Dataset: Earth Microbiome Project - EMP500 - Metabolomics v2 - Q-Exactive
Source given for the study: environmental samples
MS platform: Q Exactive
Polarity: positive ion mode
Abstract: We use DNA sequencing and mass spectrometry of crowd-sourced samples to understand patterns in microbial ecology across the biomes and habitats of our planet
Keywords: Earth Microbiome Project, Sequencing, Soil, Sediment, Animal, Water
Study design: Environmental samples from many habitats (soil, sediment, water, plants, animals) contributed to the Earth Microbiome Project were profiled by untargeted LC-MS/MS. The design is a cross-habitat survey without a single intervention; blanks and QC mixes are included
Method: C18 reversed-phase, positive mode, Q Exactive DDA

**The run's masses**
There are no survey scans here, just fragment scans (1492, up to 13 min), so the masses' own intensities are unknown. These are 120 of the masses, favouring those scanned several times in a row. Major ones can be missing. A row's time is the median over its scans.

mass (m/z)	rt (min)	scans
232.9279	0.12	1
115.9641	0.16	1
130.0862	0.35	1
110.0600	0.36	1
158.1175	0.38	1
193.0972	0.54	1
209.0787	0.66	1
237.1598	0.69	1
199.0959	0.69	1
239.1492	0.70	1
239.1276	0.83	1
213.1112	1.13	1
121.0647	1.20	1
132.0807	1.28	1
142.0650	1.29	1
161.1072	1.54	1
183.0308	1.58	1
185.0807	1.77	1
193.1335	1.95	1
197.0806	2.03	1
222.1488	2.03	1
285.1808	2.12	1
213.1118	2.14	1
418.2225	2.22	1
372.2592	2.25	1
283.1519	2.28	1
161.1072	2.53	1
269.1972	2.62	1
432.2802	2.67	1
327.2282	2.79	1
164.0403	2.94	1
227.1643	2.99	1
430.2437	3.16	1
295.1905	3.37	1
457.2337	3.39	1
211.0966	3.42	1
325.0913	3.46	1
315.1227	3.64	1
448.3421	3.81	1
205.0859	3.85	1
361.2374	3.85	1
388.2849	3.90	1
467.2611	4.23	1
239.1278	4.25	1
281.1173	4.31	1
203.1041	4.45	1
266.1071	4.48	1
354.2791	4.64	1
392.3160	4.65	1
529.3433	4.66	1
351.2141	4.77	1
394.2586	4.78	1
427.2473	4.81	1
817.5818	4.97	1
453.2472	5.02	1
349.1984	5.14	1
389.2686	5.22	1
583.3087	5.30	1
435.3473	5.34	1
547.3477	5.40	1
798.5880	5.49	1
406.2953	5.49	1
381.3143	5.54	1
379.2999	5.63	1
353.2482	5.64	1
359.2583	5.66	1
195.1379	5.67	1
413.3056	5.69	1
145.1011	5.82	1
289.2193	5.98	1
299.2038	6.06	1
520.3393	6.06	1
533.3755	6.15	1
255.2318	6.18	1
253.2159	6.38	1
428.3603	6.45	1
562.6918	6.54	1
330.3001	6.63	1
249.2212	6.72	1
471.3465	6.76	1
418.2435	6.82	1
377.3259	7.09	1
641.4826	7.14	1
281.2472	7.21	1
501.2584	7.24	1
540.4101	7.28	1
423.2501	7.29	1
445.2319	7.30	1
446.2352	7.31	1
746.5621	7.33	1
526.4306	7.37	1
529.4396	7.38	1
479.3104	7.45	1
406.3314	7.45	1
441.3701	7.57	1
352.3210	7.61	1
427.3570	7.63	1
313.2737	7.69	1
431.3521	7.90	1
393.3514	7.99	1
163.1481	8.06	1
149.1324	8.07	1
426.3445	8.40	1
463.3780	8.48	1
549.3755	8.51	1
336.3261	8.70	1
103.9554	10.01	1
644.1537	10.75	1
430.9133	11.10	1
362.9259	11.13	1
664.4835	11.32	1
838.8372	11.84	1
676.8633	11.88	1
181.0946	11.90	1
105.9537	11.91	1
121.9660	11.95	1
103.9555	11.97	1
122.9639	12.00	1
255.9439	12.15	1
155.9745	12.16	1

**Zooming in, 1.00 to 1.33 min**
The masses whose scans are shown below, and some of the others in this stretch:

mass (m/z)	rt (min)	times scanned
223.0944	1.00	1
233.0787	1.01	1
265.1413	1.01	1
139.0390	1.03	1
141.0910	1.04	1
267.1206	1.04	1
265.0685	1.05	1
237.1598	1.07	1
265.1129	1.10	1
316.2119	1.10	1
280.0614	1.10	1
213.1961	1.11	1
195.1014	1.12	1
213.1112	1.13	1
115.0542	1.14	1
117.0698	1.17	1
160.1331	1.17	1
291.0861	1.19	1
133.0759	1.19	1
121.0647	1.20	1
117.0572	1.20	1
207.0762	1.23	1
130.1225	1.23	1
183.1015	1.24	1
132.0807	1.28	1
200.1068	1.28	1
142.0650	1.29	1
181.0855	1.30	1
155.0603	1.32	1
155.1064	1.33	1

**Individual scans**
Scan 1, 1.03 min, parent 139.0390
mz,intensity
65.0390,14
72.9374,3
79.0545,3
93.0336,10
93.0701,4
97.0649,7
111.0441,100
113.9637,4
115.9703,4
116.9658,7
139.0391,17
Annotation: C7H7O3+; most likely C7H6O3 as [M+H]+. No structure assigned. Estimated probability 0.85.
Fragment ions: 65.0390 C5H5+ loss of C2H2O3 | 93.0336 C6H5O+ loss of CH2O2 | 111.0441 C6H7O2+ loss of CO | 139.0391 C7H7O3+ precursor
Structure candidates for C7H6O3 [M+H]+, most likely first: 38% 3,4-Dihydroxybenzaldehyde, O=Cc1ccc(O)c(O)c1 | 11% 2,5-Dihydroxybenzaldehyde, O=Cc1cc(O)ccc1O | 10% 2,3-Dihydroxybenzaldehyde, O=Cc1cccc(O)c1O | 4% 3,5-Dihydroxybenzaldehyde, O=Cc1cc(O)cc(O)c1 | 37% none of these

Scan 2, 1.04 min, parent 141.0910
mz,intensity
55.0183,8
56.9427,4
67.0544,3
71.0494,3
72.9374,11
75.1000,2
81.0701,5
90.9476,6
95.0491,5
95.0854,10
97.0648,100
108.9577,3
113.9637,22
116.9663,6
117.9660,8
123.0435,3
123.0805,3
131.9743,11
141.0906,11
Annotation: The ion is C8H13O2+. Estimated probability 1.00.
Fragment ions: 55.0183 C3H3O+ loss of C5H10O | 81.0701 C6H9+ loss of C2H4O2 | 95.0491 C6H7O+ loss of C2H6O | 95.0854 C7H11+ loss of CH2O2 | 97.0648 C6H9O+ loss of C2H4O | 141.0906 C8H13O2+ precursor
Structure candidates for C8H12O2 [M+H]+, most likely first: 23% ethenyl hex-2-enoate, C=COC(=O)C=CCCC | 7% 6-ethenoxyhex-1-en-3-one, C=COCCCC(=O)C=C | 5% CCCC=CC(=O)CC=O (in silico) | 4% 5-oxooct-6-enal, CC=CC(=O)CCCC=O | 4% ethenyl 4-methylpent-2-enoate, C=COC(=O)C=CC(C)C | 57% none of these

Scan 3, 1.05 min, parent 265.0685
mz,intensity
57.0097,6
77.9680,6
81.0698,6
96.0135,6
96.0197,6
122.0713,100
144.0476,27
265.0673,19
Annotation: The ion is C11H14NaO6+. Another ion of the same compound would help confirm this.

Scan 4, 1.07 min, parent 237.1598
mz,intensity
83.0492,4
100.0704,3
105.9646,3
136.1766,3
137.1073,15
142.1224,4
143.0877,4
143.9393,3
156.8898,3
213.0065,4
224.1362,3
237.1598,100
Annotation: Ion formula probably C13H21N2O2+.

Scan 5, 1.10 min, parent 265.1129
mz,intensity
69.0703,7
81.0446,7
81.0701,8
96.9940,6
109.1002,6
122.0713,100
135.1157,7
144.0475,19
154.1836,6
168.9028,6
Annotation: The ion is C12H17N4OS+. Estimated probability 1.00. Class: Diazines.
Fragment ions: 69.0703 C5H9+ | 81.0446 C4H5N2+ | 81.0701 C6H9+ | 109.1002 C8H13+ | 122.0713 C6H8N3+ | 144.0475 C6H10NOS+

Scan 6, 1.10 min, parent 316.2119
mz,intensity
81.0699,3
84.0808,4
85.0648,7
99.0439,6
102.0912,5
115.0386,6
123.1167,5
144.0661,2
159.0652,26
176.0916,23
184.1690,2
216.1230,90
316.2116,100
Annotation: [M+H]+ of C16H29NO5; best candidate, uncertain: COC(=O)CCC(=O)OCCN1C(C)(C)CC(O)CC1(C)C. Estimated probability 0.66.
Fragment ions: 84.0808 C5H10N+ | 85.0648 C5H9O+ | 99.0439 C5H7O2+ | 102.0912 C5H12NO+ | 115.0386 C5H7O3+ | 123.1167 C9H15+ | 159.0652 C7H11O4+ | 176.0916 C7H14NO4+ | 216.1230 C10H18NO4+ | 316.2116 C16H30NO5+ precursor
Structure candidates for C16H29NO5 [M+H]+, most likely first: 66% COC(=O)CCC(=O)OCCN1C(C)(C)CC(O)CC1(C)C | 6% C=C(CC(=O)OC)OOCCN1C(C)(C)CC(O)CC1(C)C | 3% COC(=O)CCC(=O)OCCN1C(C)(C)CCC(O)C1(C)C | 25% none of these

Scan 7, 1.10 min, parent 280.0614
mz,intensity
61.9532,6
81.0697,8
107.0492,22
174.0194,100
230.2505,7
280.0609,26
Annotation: The ion is C11H15NNaO4S+. Estimated probability 0.95. Class: Phenols.
Fragment ions: 81.0697 C6H9+ | 107.0492 C7H7O+ | 174.0194 C4H9NNaO3S+ | 280.0609 C11H15NNaO4S+ precursor

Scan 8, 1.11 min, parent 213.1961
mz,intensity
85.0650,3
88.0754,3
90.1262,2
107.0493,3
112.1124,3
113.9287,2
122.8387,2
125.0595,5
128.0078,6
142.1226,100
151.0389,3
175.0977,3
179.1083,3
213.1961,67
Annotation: C12H25N2O+; most likely C12H24N2O as [M+H]+. No structure assigned. Estimated probability 0.94.
Fragment ions: 142.1226 C8H16NO+ loss of C4H9N | 213.1961 C12H25N2O+ precursor

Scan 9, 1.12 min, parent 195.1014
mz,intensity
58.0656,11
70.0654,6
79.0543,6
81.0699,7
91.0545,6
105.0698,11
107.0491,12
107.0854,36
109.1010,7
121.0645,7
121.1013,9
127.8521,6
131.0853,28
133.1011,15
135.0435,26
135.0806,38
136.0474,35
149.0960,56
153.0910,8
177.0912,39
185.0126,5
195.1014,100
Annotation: Losses from the precursor: H2O to 177.0912, CH2O2 to 149.0960, C2H4O2 to 135.0806, CH2O2 + H2O to 131.0853. Small ions: 153.0910 C9H13O2+, 149.0960 C10H13O+, 135.0806 C9H11O+, 131.0853 C10H11+, 121.0645 C8H9O+, 109.1010 C8H13+, 107.0854 C8H11+, 107.0491 C7H7O+, 105.0698 C8H9+, 91.0545 C7H7+, 81.0699 C6H9+, 79.0543 C6H7+, 70.0654 C4H8N+, 58.0656 C3H8N+. Formula: undetermined. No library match.

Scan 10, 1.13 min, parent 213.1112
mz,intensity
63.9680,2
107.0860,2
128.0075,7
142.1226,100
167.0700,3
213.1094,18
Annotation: Ion formula probably C11H17O4+. This scan alone may not settle the call.

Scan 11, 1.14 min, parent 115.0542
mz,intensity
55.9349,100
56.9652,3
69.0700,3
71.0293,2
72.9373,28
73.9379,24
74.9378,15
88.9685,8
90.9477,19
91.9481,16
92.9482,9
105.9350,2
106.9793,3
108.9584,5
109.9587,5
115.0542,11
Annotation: Reads as inorganic or metal-containing ion. Estimated probability 0.80.

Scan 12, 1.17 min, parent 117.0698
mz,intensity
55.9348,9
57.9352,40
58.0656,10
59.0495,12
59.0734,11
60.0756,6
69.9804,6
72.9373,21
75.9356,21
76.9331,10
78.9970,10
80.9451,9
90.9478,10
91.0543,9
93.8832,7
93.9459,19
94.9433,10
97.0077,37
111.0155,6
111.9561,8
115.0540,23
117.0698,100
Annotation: Ion formula probably C9H9+.

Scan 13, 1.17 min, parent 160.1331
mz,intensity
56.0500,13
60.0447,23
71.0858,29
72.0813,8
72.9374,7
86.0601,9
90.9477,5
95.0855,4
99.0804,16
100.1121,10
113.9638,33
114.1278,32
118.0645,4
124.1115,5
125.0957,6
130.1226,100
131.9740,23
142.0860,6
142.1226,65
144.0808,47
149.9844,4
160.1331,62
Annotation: The ion is C8H18NO2+. Estimated probability 1.00.
Fragment ions: 56.0500 C3H6N+ | 60.0447 C2H6NO+ | 71.0858 C5H11+ loss of C3H7NO2 | 72.0813 C4H10N+ loss of C4H8O2 | 86.0601 C4H8NO+ loss of C4H10O | 95.0855 C7H11+ | 99.0804 C6H11O+ loss of C2H7NO | 100.1121 C6H14N+ loss of C2H4O2 | 114.1278 C7H16N+ loss of CH2O2 | 124.1115 C8H14N+ loss of 2 H2O | 125.0957 C8H13O+ loss of H2O + NH3 | 130.1226 C7H16NO+ loss of CH2O | 142.1226 C8H16NO+ loss of H2O | 160.1331 C8H18NO2+ precursor

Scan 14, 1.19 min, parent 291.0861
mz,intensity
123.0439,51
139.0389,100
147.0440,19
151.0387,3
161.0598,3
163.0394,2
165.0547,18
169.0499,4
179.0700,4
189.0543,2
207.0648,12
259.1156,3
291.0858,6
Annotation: [M+H]+ of epicatechin (C15H14O6); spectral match. Oc1cc(O)c2c(c1)OC(c1ccc(O)c(O)c1)C(O)C2 Alternative with the same formula: 3`,4,4`,5,7-Pentahydroxyflavan (Oc1cc(O)c2c(c1)OC(c1ccc(O)c(O)c1)CC2O).
Fragment ions: 123.0439 C7H7O2+ | 139.0389 C7H7O3+ | 147.0440 C9H7O2+ | 151.0387 C8H7O3+ | 161.0598 C10H9O2+ | 163.0394 C9H7O3+ | 165.0547 C9H9O3+ | 169.0499 C8H9O4+ | 179.0700 C10H11O3+ | 189.0543 C11H9O3+ | 207.0648 C11H11O4+ loss of C4H4O2 | 291.0858 C15H15O6+ precursor

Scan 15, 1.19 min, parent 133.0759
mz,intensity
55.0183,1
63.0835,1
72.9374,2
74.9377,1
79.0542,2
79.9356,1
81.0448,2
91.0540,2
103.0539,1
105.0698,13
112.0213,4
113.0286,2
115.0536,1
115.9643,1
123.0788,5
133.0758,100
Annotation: The ion is C8H9N2+. This scan alone may not settle the call.

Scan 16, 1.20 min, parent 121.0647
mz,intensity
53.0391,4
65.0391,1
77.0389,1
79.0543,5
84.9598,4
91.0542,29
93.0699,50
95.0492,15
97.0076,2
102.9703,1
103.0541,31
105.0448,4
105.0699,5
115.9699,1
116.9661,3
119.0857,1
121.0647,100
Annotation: The ion is C8H9O+. Estimated probability 1.00. Class: Benzene and substituted derivatives.
Fragment ions: 53.0391 C4H5+ loss of C4H4O | 79.0543 C6H7+ loss of C2H2O | 91.0542 C7H7+ loss of CH2O | 93.0699 C7H9+ loss of CO | 95.0492 C6H7O+ loss of C2H2 | 103.0541 C8H7+ loss of H2O | 121.0647 C8H9O+ precursor

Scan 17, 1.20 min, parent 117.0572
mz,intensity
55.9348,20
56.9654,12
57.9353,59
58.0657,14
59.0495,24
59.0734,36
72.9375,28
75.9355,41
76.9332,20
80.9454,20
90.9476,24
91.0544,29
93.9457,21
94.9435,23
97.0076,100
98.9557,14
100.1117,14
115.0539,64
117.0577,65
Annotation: Formula: undetermined. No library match.

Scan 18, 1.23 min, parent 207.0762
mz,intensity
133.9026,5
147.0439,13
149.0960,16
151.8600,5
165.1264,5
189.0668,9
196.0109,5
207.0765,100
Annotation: Ion formula probably C10H11N2O3+. Another ion of the same compound would help confirm this.

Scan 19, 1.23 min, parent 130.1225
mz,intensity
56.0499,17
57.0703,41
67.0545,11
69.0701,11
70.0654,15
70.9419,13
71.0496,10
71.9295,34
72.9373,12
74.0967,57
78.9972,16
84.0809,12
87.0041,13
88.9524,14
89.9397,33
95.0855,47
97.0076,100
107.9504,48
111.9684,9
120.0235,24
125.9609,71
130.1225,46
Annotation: The ion is C7H16NO+.

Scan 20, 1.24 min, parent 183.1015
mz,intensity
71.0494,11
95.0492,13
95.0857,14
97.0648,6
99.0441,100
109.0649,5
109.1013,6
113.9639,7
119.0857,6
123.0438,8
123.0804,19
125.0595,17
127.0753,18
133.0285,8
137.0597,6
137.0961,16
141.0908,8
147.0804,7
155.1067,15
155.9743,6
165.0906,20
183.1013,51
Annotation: C10H15O3+; most likely C10H14O3 as [M+H]+. No structure assigned. Estimated probability 0.82.
Fragment ions: 71.0494 C4H7O+ | 95.0492 C6H7O+ loss of C4H8O2 | 95.0857 C7H11+ loss of C3H4O3 | 97.0648 C6H9O+ loss of C4H6O2 | 99.0441 C5H7O2+ loss of C5H8O | 109.0649 C7H9O+ loss of C3H6O2 | 109.1013 C8H13+ loss of C2H2O3 | 119.0857 C9H11+ loss of CH2O2 + H2O | 123.0438 C7H7O2+ loss of C3H8O | 123.0804 C8H11O+ loss of C2H4O2 | 125.0595 C7H9O2+ loss of C3H6O | 127.0753 C7H11O2+ loss of C3H4O | 137.0597 C8H9O2+ loss of C2H6O | 137.0961 C9H13O+ loss of CH2O2 | 141.0908 C8H13O2+ loss of C2H2O | 147.0804 C10H11O+ loss of 2 H2O | 155.1067 C9H15O2+ loss of CO | 165.0906 C10H13O2+ loss of H2O | 183.1013 C10H15O3+ precursor

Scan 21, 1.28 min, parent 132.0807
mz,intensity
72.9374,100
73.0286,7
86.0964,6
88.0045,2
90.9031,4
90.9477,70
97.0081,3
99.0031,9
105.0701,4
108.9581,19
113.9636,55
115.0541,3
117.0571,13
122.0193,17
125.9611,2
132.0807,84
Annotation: Ion formula probably C9H10N+. Some main peaks are unassigned, so the spectrum may be mixed.

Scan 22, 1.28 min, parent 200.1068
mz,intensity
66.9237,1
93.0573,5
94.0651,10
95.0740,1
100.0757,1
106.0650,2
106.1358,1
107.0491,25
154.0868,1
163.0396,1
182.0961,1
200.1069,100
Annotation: C13H14NO+; most likely C13H13NO as [M+H]+. No structure assigned. Estimated probability 0.98.
Fragment ions: 93.0573 C6H7N+• | 94.0651 C6H8N+ | 100.0757 C5H10NO+ | 106.0650 C7H8N+ loss of C6H6O | 107.0491 C7H7O+ loss of C6H7N | 182.0961 C13H12N+ loss of H2O | 200.1069 C13H14NO+ precursor

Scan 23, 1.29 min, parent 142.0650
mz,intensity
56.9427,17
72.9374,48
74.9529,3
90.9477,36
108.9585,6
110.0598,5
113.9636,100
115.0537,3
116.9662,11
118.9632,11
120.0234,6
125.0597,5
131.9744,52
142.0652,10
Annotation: Reads as inorganic or metal-containing ion. Estimated probability 0.80.

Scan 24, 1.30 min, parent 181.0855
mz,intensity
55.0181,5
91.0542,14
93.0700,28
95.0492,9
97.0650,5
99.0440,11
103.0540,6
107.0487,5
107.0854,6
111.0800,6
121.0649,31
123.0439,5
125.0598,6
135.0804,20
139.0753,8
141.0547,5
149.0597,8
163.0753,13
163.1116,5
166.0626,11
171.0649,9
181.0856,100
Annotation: The ion is C10H13O3+. Estimated probability 1.00.
Fragment ions: 55.0181 C3H3O+ | 91.0542 C7H7+ loss of C3H6O3 | 93.0700 C7H9+ loss of C3H4O3 | 95.0492 C6H7O+ loss of C4H6O2 | 97.0650 C6H9O+ loss of C4H4O2 | 99.0440 C5H7O2+ loss of C5H6O | 103.0540 C8H7+ loss of C2H6O3 | 107.0487 C7H7O+ loss of C3H6O2 | 107.0854 C8H11+ loss of C2H2O3 | 111.0800 C7H11O+ loss of C3H2O2 | 121.0649 C8H9O+ loss of C2H4O2 | 123.0439 C7H7O2+ loss of C3H6O | 125.0598 C7H9O2+ loss of C3H4O | 135.0804 C9H11O+ loss of CH2O2 | 139.0753 C8H11O2+ loss of C2H2O | 141.0547 C7H9O3+ loss of C3H4 | 149.0597 C9H9O2+ loss of CH4O | 163.0753 C10H11O2+ loss of H2O | 166.0626 C9H10O3+• | 181.0856 C10H13O3+ precursor

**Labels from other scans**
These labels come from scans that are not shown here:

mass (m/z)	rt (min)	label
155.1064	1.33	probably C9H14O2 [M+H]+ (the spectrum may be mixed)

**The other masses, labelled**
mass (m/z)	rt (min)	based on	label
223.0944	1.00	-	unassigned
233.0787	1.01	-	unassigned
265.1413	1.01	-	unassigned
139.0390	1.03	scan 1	probably C7H6O3 [M+H]+
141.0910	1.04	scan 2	C8H13O2+
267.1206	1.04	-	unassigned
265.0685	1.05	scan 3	probably C11H14NaO6+
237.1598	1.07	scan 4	tentatively C13H21N2O2+
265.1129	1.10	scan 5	C12H17N4OS+
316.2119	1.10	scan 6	tentatively COC(=O)CCC(=O)OCCN1C(C)(C)CC(O)CC1(C)C, C16H29NO5 [M+H]+, usually a lab contaminant
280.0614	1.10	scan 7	C11H15NNaO4S+
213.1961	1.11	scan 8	probably C12H24N2O [M+H]+
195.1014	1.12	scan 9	unassigned
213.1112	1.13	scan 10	tentatively C11H17O4+
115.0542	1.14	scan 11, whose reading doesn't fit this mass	unassigned
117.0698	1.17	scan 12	tentatively C9H9+
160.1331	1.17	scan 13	C8H18NO2+
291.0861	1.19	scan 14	putatively epicatechin or an isomer, C15H14O6 [M+H]+
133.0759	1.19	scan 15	probably C8H9N2+
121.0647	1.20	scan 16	C8H9O+
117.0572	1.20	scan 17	unassigned
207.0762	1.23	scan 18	tentatively C10H11N2O3+
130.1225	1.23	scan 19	probably C7H16NO+
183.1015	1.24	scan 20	probably C10H14O3 [M+H]+
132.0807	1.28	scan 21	tentatively C9H10N+ (the spectrum may be mixed)
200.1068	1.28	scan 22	probably C13H13NO [M+H]+
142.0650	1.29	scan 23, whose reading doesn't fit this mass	unassigned
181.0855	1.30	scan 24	C10H13O3+
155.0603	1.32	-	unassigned